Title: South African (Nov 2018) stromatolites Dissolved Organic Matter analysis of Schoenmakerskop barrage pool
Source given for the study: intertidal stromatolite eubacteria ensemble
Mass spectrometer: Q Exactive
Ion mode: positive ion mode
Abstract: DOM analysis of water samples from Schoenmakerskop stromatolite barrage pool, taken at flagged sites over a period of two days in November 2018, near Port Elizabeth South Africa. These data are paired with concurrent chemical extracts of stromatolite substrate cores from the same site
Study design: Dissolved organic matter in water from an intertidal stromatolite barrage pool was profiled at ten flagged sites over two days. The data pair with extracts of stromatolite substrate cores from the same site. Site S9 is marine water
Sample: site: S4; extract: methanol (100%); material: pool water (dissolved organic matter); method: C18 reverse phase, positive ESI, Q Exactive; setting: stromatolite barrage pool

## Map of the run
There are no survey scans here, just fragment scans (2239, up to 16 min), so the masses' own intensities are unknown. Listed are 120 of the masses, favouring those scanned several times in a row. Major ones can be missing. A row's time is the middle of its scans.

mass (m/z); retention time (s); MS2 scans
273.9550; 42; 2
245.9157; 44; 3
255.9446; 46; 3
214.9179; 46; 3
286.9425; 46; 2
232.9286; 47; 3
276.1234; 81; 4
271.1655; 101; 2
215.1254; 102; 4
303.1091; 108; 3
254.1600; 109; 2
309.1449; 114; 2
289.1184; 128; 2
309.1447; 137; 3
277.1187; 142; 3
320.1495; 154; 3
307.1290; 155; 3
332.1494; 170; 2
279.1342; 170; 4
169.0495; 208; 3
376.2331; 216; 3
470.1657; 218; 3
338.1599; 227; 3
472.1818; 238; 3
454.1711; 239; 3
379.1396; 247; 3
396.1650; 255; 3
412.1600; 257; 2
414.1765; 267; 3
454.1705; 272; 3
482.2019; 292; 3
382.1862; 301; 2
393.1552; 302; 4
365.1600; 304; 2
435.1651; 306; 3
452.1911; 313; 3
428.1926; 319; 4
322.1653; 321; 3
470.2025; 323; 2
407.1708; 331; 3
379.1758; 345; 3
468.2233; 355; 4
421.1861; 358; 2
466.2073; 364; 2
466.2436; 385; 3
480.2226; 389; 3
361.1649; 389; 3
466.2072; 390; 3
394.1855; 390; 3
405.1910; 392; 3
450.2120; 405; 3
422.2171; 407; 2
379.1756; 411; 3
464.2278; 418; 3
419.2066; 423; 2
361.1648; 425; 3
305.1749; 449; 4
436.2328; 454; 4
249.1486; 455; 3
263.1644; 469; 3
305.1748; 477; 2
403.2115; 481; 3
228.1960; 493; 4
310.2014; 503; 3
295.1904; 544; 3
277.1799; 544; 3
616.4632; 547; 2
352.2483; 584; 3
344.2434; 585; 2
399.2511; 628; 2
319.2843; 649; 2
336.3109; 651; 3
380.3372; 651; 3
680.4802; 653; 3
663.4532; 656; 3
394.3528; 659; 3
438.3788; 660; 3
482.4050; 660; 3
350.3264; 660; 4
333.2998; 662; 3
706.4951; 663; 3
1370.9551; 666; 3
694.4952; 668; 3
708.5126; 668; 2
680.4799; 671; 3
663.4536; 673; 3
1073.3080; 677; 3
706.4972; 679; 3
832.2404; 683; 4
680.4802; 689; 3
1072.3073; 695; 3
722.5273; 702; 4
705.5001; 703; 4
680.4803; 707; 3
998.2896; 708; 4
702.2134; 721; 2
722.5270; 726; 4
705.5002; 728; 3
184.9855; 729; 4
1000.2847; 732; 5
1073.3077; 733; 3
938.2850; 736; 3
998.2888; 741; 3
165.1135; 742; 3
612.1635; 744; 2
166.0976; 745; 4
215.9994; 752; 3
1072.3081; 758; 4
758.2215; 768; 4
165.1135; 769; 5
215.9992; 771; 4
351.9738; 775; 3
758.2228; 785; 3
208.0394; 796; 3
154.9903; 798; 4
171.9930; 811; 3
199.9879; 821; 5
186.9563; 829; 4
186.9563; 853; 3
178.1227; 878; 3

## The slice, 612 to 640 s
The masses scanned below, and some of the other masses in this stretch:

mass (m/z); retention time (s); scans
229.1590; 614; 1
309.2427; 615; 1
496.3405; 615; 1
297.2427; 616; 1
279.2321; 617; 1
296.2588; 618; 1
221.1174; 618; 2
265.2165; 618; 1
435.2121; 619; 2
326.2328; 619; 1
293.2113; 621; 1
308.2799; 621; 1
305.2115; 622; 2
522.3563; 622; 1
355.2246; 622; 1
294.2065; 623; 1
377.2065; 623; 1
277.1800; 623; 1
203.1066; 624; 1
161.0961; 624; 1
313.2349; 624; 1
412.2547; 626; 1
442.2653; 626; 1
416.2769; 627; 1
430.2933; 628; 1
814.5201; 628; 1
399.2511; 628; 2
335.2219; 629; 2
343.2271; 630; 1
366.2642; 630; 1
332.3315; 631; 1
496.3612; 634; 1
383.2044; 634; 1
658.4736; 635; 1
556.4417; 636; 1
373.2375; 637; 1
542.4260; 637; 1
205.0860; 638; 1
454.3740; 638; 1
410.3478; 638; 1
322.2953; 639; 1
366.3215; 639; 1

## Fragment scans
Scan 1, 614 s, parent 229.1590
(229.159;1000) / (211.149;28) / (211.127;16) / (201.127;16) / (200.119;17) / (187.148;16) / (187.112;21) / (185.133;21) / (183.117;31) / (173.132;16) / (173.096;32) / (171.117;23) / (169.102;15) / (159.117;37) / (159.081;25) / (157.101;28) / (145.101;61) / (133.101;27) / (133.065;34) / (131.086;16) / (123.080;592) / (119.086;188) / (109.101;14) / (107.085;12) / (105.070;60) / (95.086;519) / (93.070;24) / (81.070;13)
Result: Composition C16H21O+; not identified further.
Annotated peaks: 93.070: C7H9+; 95.086: C7H11+; 105.070: C8H9+; 119.086: C9H11+; 123.080: C8H11O+; 133.065: C9H9O+; 133.101: C10H13+; 145.101: C11H13+; 157.101: C12H13+; 159.081: C11H11O+; 159.117: C12H15+; 173.096: C12H13O+; 183.117: C14H15+; 211.149: C16H19+; 229.159: precursor

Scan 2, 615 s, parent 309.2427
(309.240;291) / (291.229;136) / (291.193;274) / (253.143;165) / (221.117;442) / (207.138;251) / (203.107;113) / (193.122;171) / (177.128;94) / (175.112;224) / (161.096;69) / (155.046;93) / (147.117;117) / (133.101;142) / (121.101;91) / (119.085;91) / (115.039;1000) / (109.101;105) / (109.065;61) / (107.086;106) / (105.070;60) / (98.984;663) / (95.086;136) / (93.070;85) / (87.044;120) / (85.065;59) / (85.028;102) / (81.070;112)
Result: Composition C19H33O3+; not identified further.
Annotated peaks: 81.070: C6H9+; 85.028: C4H5O2+; 85.065: C5H9O+; 87.044: C4H7O2+; 93.070: C7H9+; 95.086: C7H11+; 105.070: C8H9+; 107.086: C8H11+; 109.065: C7H9O+; 109.101: C8H13+; 115.039: C5H7O3+; 119.085: C9H11+; 121.101: C9H13+; 133.101: C10H13+; 147.117: C11H15+; 161.096: C11H13O+; 177.128: C12H17O+; 193.122: C12H17O2+; 207.138: C13H19O2+; 309.240: precursor

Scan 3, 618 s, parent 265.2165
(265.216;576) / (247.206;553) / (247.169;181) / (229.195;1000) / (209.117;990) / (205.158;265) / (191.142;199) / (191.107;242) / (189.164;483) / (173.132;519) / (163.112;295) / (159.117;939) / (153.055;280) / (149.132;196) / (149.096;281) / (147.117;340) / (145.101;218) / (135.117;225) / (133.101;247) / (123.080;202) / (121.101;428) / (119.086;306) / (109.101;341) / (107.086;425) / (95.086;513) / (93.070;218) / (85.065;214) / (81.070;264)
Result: Composition C17H29O2+; not identified further.
Annotated peaks: 81.070: C6H9+; 85.065: C5H9O+; 93.070: C7H9+; 95.086: C7H11+; 107.086: C8H11+; 109.101: C8H13+; 119.086: C9H11+; 121.101: C9H13+; 123.080: C8H11O+; 133.101: C10H13+; 135.117: C10H15+; 145.101: C11H13+; 147.117: C11H15+; 149.096: C10H13O+; 149.132: C11H17+; 163.112: C11H15O+; 189.164: C14H21+; 191.142: C13H19O+; 205.158: C14H21O+; 229.195: C17H25+; 247.206: C17H27O+; 265.216: precursor

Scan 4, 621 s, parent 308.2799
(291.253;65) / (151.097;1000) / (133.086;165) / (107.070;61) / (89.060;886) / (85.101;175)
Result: Tentatively 2-[2-(2-decoxyethoxy)ethoxy]ethanol, CCCCCCCCCCOCCOCCOCCO or a related isomer (C16H34O4, [M+NH4]+). Class: Organooxygen compounds.
Annotated peaks: 85.101: C6H13+; 107.070: C4H11O3+; 151.097: C6H15O4+; 291.253: C16H35O4+

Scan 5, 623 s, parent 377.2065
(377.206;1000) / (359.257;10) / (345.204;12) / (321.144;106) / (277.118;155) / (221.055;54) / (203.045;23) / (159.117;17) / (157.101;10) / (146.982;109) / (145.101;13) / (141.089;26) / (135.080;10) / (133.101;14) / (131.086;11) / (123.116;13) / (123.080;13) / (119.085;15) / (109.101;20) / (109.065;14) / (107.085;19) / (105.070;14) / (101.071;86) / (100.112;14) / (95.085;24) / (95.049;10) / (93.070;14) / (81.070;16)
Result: Losses from the precursor: C4H8 to 321.144. By mass alone: 159.117 C12H15+, 157.101 C12H13+, 145.101 C11H13+, 135.080 C9H11O+, 133.101 C10H13+, 131.086 C10H11+, 123.116 C9H15+, 123.080 C8H11O+, 119.085 C9H11+, 109.101 C8H13+, 109.065 C7H9O+, 107.085 C8H11+, 105.070 C8H9+, 101.071 C4H9N2O+, 100.112 C6H14N+, 95.085 C7H11+, 95.049 C6H7O+, 93.070 C7H9+, 81.070 C6H9+. Candidate ion formulas, none certain: C16H35NaO6P+, score 0.12.

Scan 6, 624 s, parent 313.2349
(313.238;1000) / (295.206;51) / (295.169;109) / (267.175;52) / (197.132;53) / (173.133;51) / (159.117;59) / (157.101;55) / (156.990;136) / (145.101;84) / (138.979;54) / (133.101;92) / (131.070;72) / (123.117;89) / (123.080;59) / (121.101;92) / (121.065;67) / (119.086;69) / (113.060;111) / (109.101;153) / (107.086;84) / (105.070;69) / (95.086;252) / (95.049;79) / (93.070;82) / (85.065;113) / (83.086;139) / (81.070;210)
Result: Elutes with scan 4, and the two masses fit one molecule, C16H34O4, as [M+NH4]+ there and [M+Na]+ here. From this scan alone: By mass alone: 113.060 C6H9O2+, 109.101 C8H13+, 107.086 C8H11+, 105.070 C8H9+, 95.086 C7H11+, 95.049 C6H7O+, 93.070 C7H9+, 85.065 C5H9O+, 83.086 C6H11+, 81.070 C6H9+. Candidate ion formulas, none certain: C16H34NaO4+, score 0.08.

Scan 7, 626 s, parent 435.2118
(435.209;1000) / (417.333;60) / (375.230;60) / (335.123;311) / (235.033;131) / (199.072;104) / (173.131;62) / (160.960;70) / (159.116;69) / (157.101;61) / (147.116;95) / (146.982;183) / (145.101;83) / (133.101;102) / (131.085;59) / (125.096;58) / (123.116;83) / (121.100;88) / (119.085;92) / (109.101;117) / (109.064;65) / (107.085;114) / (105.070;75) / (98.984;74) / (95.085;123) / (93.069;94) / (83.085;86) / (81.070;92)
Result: By mass alone: 131.085 C10H11+, 109.101 C8H13+, 109.064 C7H9O+, 107.085 C8H11+, 105.070 C8H9+, 95.085 C7H11+, 93.069 C7H9+, 83.085 C6H11+, 81.070 C6H9+.

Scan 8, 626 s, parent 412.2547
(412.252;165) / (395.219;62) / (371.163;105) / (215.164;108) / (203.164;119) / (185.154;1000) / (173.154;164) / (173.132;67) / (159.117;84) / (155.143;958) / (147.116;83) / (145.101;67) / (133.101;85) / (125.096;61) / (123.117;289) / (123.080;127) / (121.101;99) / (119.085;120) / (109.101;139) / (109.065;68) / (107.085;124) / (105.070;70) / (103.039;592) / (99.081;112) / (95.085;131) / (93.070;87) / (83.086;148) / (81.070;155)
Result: C18H38NO9+; most likely C18H34O9 as [M+NH4]+. No structure assigned. A better scan would help confirm this.
Annotated peaks: 81.070: C6H9+; 83.086: C6H11+; 93.070: C7H9+; 95.085: C7H11+; 99.081: C6H11O+; 103.039: C4H7O3+; 105.070: C8H9+; 107.085: C8H11+; 109.065: C7H9O+; 109.101: C8H13+; 119.085: C9H11+; 121.101: C9H13+; 123.080: C8H11O+; 123.117: C9H15+; 125.096: C8H13O+; 133.101: C10H13+; 145.101: C11H13+; 147.116: C11H15+; 155.143: C10H19O+; 159.117: C12H15+; 173.132: C13H17+; 173.154: C10H21O2+; 185.154: C11H21O2+; 203.164: C11H23O3+; 215.164: C12H23O3+; 412.252: precursor

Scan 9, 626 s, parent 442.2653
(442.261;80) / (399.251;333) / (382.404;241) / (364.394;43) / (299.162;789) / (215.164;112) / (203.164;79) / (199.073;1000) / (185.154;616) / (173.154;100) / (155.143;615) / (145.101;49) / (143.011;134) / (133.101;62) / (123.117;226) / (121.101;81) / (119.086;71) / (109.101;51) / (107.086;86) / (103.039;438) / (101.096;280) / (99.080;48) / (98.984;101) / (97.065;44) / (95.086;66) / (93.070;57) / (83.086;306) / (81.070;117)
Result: C19H40NO10+; most likely C19H36O10 as [M+NH4]+. No structure assigned. A better scan would help confirm this.
Annotated peaks: 81.070: C6H9+; 83.086: C6H11+; 93.070: C7H9+; 95.086: C7H11+; 97.065: C6H9O+; 99.080: C6H11O+; 101.096: C6H13O+; 103.039: C4H7O3+; 107.086: C8H11+; 109.101: C8H13+; 119.086: C9H11+; 121.101: C9H13+; 123.117: C9H15+; 133.101: C10H13+; 145.101: C11H13+; 155.143: C10H19O+; 173.154: C10H21O2+; 185.154: C11H21O2+; 203.164: C11H23O3+; 215.164: C12H23O3+; 442.261: precursor

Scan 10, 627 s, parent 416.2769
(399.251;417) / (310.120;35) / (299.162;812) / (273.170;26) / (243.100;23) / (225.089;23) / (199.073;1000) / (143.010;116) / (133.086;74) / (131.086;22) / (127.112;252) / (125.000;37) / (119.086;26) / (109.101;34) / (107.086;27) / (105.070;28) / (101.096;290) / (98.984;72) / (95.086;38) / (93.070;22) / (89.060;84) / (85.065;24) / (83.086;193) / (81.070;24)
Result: Likely Tri(butoxyethyl)phosphate, CCCCOCCOP(=O)(OCCOCCCC)OCCOCCCC or a close isomer (C18H39O7P, [M+NH4]+).
Annotated peaks: 83.086: C6H11+; 89.060: C4H9O2+; 98.984: H4O4P+; 101.096: C6H13O+; 127.112: C8H15O+; 133.086: C6H13O3+; 143.010: C2H8O5P+; 199.073: C6H16O5P+; 299.162: C12H28O6P+; 399.251: C18H40O7P+
Candidates for C18H39O7P [M+NH4]+, with the chance of each: Tri(butoxyethyl)phosphate, CCCCOCCOP(=O)(OCCOCCCC)OCCOCCCC 41%; tris[2-(2-methylpropoxy)ethyl] phosphate, CC(C)COCCOP(=O)(OCCOCC(C)C)OCCOCC(C)C 5%; something else 54%

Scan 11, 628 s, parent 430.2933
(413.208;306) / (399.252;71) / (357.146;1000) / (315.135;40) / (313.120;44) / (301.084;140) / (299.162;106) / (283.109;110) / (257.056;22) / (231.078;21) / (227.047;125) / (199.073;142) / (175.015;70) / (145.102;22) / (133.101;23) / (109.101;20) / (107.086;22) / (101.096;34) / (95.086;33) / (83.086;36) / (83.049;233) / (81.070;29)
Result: Ion formula probably C19H45NO7P+. Much of the strong signal is not assigned to this ion.

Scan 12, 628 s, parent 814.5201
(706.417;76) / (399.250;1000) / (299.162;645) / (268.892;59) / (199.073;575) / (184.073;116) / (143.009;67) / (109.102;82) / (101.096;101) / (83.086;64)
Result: Appears at about the same time as scan 10, and together they fit one molecule, C18H39O7P, as [M+NH4]+ there and [2M+NH4]+ here. [2M+NH4]+ of C18H39O7P, probably Tri(butoxyethyl)phosphate, CCCCOCCOP(=O)(OCCOCCCC)OCCOCCCC. Class: Organic phosphoric acids and derivatives. Another ion of the same compound would help confirm this.
Annotated peaks: 83.086: C6H11+; 101.096: C6H13O+ (*CCOCCCC); 109.102: C8H13+; 143.009: C2H8O5P+; 184.073: C5H15NO4P+; 199.073: C6H16O5P+; 299.162: C12H28O6P+ (*OP(=O)(OCCOCCCC)OCCOCCCC); 399.250: C18H40O7P+

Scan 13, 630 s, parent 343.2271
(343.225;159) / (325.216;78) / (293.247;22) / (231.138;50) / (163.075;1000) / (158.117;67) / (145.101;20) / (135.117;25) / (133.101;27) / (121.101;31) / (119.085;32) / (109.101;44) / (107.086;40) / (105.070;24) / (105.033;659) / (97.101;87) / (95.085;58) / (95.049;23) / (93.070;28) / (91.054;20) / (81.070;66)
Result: Composition C22H31O3+; not identified further. A better scan would help confirm this.
Annotated peaks: 81.070: C6H9+; 95.085: C7H11+; 97.101: C7H13+; 105.033: C7H5O+; 109.101: C8H13+; 163.075: C10H11O2+; 231.138: C15H19O2+; 325.216: C22H29O2+; 343.225: precursor

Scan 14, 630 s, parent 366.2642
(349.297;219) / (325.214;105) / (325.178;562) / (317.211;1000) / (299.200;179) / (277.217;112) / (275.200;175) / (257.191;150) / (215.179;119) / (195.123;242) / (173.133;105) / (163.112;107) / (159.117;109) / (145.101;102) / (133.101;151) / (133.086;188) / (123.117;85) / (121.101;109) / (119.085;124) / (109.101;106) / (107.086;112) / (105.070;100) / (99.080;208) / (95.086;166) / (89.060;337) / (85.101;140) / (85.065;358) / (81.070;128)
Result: C21H36NO4+; most likely C21H32O4 as [M+NH4]+. No structure assigned.
Annotated peaks: 81.070: C6H9+; 85.065: C5H9O+; 85.101: C6H13+; 95.086: C7H11+; 99.080: C6H11O+; 105.070: C8H9+; 107.086: C8H11+; 109.101: C8H13+; 119.085: C9H11+; 121.101: C9H13+; 123.117: C9H15+; 133.101: C10H13+; 145.101: C11H13+; 159.117: C12H15+; 163.112: C11H15O+; 173.133: C13H17+; 215.179: C16H23+; 275.200: C18H27O2+; 277.217: C18H29O2+; 299.200: C20H27O2+; 317.211: C20H29O3+

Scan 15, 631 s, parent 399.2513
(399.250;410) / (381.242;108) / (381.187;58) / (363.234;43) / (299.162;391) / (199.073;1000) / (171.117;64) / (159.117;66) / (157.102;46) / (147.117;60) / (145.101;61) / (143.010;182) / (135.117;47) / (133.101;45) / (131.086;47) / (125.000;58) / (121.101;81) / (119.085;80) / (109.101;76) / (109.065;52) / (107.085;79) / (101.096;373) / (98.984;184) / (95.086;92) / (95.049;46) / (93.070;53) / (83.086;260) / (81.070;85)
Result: Elutes with scan 10, and the two masses fit one molecule, C18H39O7P, as [M+NH4]+ there and [M+H]+ here. [M+H]+ of C18H39O7P, probably Tri(butoxyethyl)phosphate, CCCCOCCOP(=O)(OCCOCCCC)OCCOCCCC. Class: Organic phosphoric acids and derivatives.
Annotated peaks: 81.070: C6H9+; 83.086: C6H11+; 93.070: C7H9+; 95.049: C6H7O+; 95.086: C7H11+; 98.984: H4O4P+; 101.096: C6H13O+ (*CCOCCCC); 107.085: C8H11+; 109.065: C7H9O+; 109.101: C8H13+; 119.085: C9H11+; 121.101: C9H13+; 125.000: C2H6O4P+; 131.086: C10H11+; 133.101: C10H13+; 135.117: C10H15+; 143.010: C2H8O5P+; 145.101: C11H13+; 147.117: C11H15+; 157.102: C12H13+; 159.117: C12H15+; 171.117: C13H15+; 199.073: C6H16O5P+; 299.162: C12H28O6P+ (*OP(=O)(OCCOCCCC)OCCOCCCC); 399.250: precursor
Candidates for C18H39O7P [M+H]+, with the chance of each: Tri(butoxyethyl)phosphate, CCCCOCCOP(=O)(OCCOCCCC)OCCOCCCC 89%; something else 11%

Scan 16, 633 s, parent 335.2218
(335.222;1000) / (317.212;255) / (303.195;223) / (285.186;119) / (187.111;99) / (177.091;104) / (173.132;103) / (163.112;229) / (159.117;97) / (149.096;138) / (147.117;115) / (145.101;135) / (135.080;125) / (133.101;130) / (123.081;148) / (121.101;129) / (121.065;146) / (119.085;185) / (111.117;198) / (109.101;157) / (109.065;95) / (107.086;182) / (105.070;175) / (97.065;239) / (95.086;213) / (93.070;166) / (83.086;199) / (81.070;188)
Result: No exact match. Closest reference: FA 18:2;O3 ([M+H-2H2O]+ 293.2111), shifted by +42.0106 (+C2H2O). (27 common, 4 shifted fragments) Ion formula C20H31O4+. The formula is firmer than the structure.
Annotated peaks: 81.070: C6H9+; 83.086: C6H11+; 93.070: C7H9+; 95.086: C7H11+; 97.065: C6H9O+; 105.070: C8H9+; 107.086: C8H11+; 109.065: C7H9O+; 109.101: C8H13+; 119.085: C9H11+; 121.065: C8H9O+; 121.101: C9H13+; 123.081: C8H11O+; 133.101: C10H13+; 135.080: C9H11O+; 145.101: C11H13+; 147.117: C11H15+; 149.096: C10H13O+; 159.117: C12H15+; 163.112: C11H15O+; 173.132: C13H17+; 177.091: C11H13O2+; 187.111: C13H15O+; 317.212: C20H29O3+; 335.222: precursor

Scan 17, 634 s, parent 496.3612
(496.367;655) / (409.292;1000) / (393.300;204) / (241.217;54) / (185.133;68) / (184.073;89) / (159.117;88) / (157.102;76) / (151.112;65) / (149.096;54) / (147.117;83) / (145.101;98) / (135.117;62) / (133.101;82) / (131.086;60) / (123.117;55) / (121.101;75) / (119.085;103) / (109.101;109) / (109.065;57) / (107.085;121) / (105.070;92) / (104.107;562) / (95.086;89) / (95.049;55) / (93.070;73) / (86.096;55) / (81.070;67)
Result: By mass alone: 159.117 C12H15+, 151.112 C10H15O+, 149.096 C10H13O+, 147.117 C11H15+, 145.101 C11H13+, 135.117 C10H15+, 133.101 C10H13+, 131.086 C10H11+, 123.117 C9H15+, 121.101 C9H13+, 119.085 C9H11+, 109.101 C8H13+, 109.065 C7H9O+, 107.085 C8H11+, 105.070 C8H9+, 104.107 C5H14NO+, 95.086 C7H11+, 95.049 C6H7O+, 93.070 C7H9+, 86.096 C5H12N+, 81.070 C6H9+. Candidate ion formulas, none certain: C32H50NOS+, score 0.42; C26H51NNaO6+, score 0.08.

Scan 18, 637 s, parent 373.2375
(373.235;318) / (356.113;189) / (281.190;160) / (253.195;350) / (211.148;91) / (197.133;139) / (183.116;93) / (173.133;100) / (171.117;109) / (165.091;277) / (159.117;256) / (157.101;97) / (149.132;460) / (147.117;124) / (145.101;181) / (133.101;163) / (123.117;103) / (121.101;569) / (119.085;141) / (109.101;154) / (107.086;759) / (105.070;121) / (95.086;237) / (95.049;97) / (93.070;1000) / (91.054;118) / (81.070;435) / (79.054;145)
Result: Composition C23H33O4+; not identified further.
Annotated peaks: 79.054: C6H7+; 81.070: C6H9+; 91.054: C7H7+; 93.070: C7H9+; 95.049: C6H7O+; 95.086: C7H11+; 105.070: C8H9+; 107.086: C8H11+; 109.101: C8H13+; 119.085: C9H11+; 121.101: C9H13+; 123.117: C9H15+; 133.101: C10H13+; 145.101: C11H13+; 147.117: C11H15+; 149.132: C11H17+; 157.101: C12H13+; 159.117: C12H15+; 165.091: C10H13O2+; 171.117: C13H15+; 173.133: C13H17+; 183.116: C14H15+; 197.133: C15H17+; 211.148: C16H19+; 253.195: C19H25+; 281.190: C20H25O+; 373.235: precursor

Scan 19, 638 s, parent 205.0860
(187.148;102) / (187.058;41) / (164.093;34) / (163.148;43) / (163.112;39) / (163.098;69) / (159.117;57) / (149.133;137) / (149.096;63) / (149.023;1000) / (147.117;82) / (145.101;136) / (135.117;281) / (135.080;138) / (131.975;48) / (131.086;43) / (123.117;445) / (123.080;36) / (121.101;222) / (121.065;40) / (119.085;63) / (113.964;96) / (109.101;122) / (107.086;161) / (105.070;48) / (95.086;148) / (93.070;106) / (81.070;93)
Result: Ion formula probably C12H13O3+.
Annotated peaks: 81.070: C6H9+; 93.070: C7H9+; 105.070: C8H9+; 107.086: C8H11+; 119.085: C9H11+; 121.065: C8H9O+; 121.101: C9H13+; 131.086: C10H11+; 135.080: C9H11O+; 149.023: C8H5O3+; 149.096: C10H13O+

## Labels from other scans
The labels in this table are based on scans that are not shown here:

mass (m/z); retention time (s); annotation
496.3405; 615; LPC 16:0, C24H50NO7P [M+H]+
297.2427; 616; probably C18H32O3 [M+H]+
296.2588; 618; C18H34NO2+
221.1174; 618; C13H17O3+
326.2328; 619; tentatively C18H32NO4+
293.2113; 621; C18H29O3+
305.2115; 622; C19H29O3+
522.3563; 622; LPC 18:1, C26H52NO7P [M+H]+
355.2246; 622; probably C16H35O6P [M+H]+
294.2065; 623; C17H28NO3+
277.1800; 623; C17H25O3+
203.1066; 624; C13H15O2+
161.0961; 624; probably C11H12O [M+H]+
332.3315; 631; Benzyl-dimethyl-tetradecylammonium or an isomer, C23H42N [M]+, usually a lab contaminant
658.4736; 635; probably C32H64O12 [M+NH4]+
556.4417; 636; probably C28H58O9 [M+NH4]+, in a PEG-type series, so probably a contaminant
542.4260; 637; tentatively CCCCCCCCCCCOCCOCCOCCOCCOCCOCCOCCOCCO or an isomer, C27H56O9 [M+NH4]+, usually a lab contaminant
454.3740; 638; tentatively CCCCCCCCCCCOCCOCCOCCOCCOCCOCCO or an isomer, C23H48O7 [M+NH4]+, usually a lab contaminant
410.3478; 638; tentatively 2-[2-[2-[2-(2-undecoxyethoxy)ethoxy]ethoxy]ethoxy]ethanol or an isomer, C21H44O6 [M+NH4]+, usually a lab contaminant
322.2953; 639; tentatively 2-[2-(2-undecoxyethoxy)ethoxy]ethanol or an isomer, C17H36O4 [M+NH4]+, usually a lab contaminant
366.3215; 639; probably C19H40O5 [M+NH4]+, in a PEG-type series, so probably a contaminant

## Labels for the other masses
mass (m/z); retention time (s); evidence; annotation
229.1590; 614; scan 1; C16H21O+
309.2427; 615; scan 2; C19H33O3+
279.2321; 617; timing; probably [M+H-H2O]+ of the molecule that gives 297.2427 (C18H32O3)
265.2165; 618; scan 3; C17H29O2+
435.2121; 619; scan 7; no label
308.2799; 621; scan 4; tentatively 2-[2-(2-decoxyethoxy)ethoxy]ethanol or an isomer, C16H34O4 [M+NH4]+, usually a lab contaminant
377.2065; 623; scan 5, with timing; probably [M+Na]+ of the molecule that gives 355.2246 (C16H35O6P)
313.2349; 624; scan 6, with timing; probably [M+Na]+ of the molecule that gives 308.2799 (tentatively 2-[2-(2-decoxyethoxy)ethoxy]ethanol or an isomer), usually a lab contaminant
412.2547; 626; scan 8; probably C18H34O9 [M+NH4]+
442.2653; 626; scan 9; probably C19H36O10 [M+NH4]+
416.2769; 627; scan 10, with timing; probably [M+NH4]+ of the molecule that gives 399.2511 (likely Tri(butoxyethyl)phosphate), usually a lab contaminant
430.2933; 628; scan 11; tentatively C19H45NO7P+ (the spectrum may be mixed)
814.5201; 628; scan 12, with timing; probably [2M+NH4]+ of the molecule that gives 399.2511 (likely Tri(butoxyethyl)phosphate), usually a lab contaminant
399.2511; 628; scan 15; likely Tri(butoxyethyl)phosphate, C18H39O7P [M+H]+, usually a lab contaminant
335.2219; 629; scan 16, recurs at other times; C20H31O4+ (perhaps background, or a peak's tail)
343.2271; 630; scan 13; probably C22H31O3+
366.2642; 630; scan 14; probably C21H32O4 [M+NH4]+
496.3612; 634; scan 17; no label
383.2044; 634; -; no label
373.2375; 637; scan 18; C23H33O4+
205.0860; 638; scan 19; tentatively C12H13O3+

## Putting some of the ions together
- At 616 s, 2 masses probably come from one molecule, C18H32O3: 297.2427 [M+H]+ and 279.2321 [M+H-H2O]+.
- At 621 s, 2 masses probably come from one molecule, tentatively 2-[2-(2-decoxyethoxy)ethoxy]ethanol or an isomer (C16H34O4), usually a lab contaminant: 308.2799 [M+NH4]+ and 313.2349 [M+Na]+.
- At 622 s, 2 masses probably come from one molecule, C16H35O6P: 355.2246 [M+H]+ and 377.2065 [M+Na]+.
- At 628 s, 3 masses probably come from one molecule, likely Tri(butoxyethyl)phosphate (C18H39O7P), usually a lab contaminant: 399.2511 [M+H]+, 416.2769 [M+NH4]+ and 814.5201 [2M+NH4]+.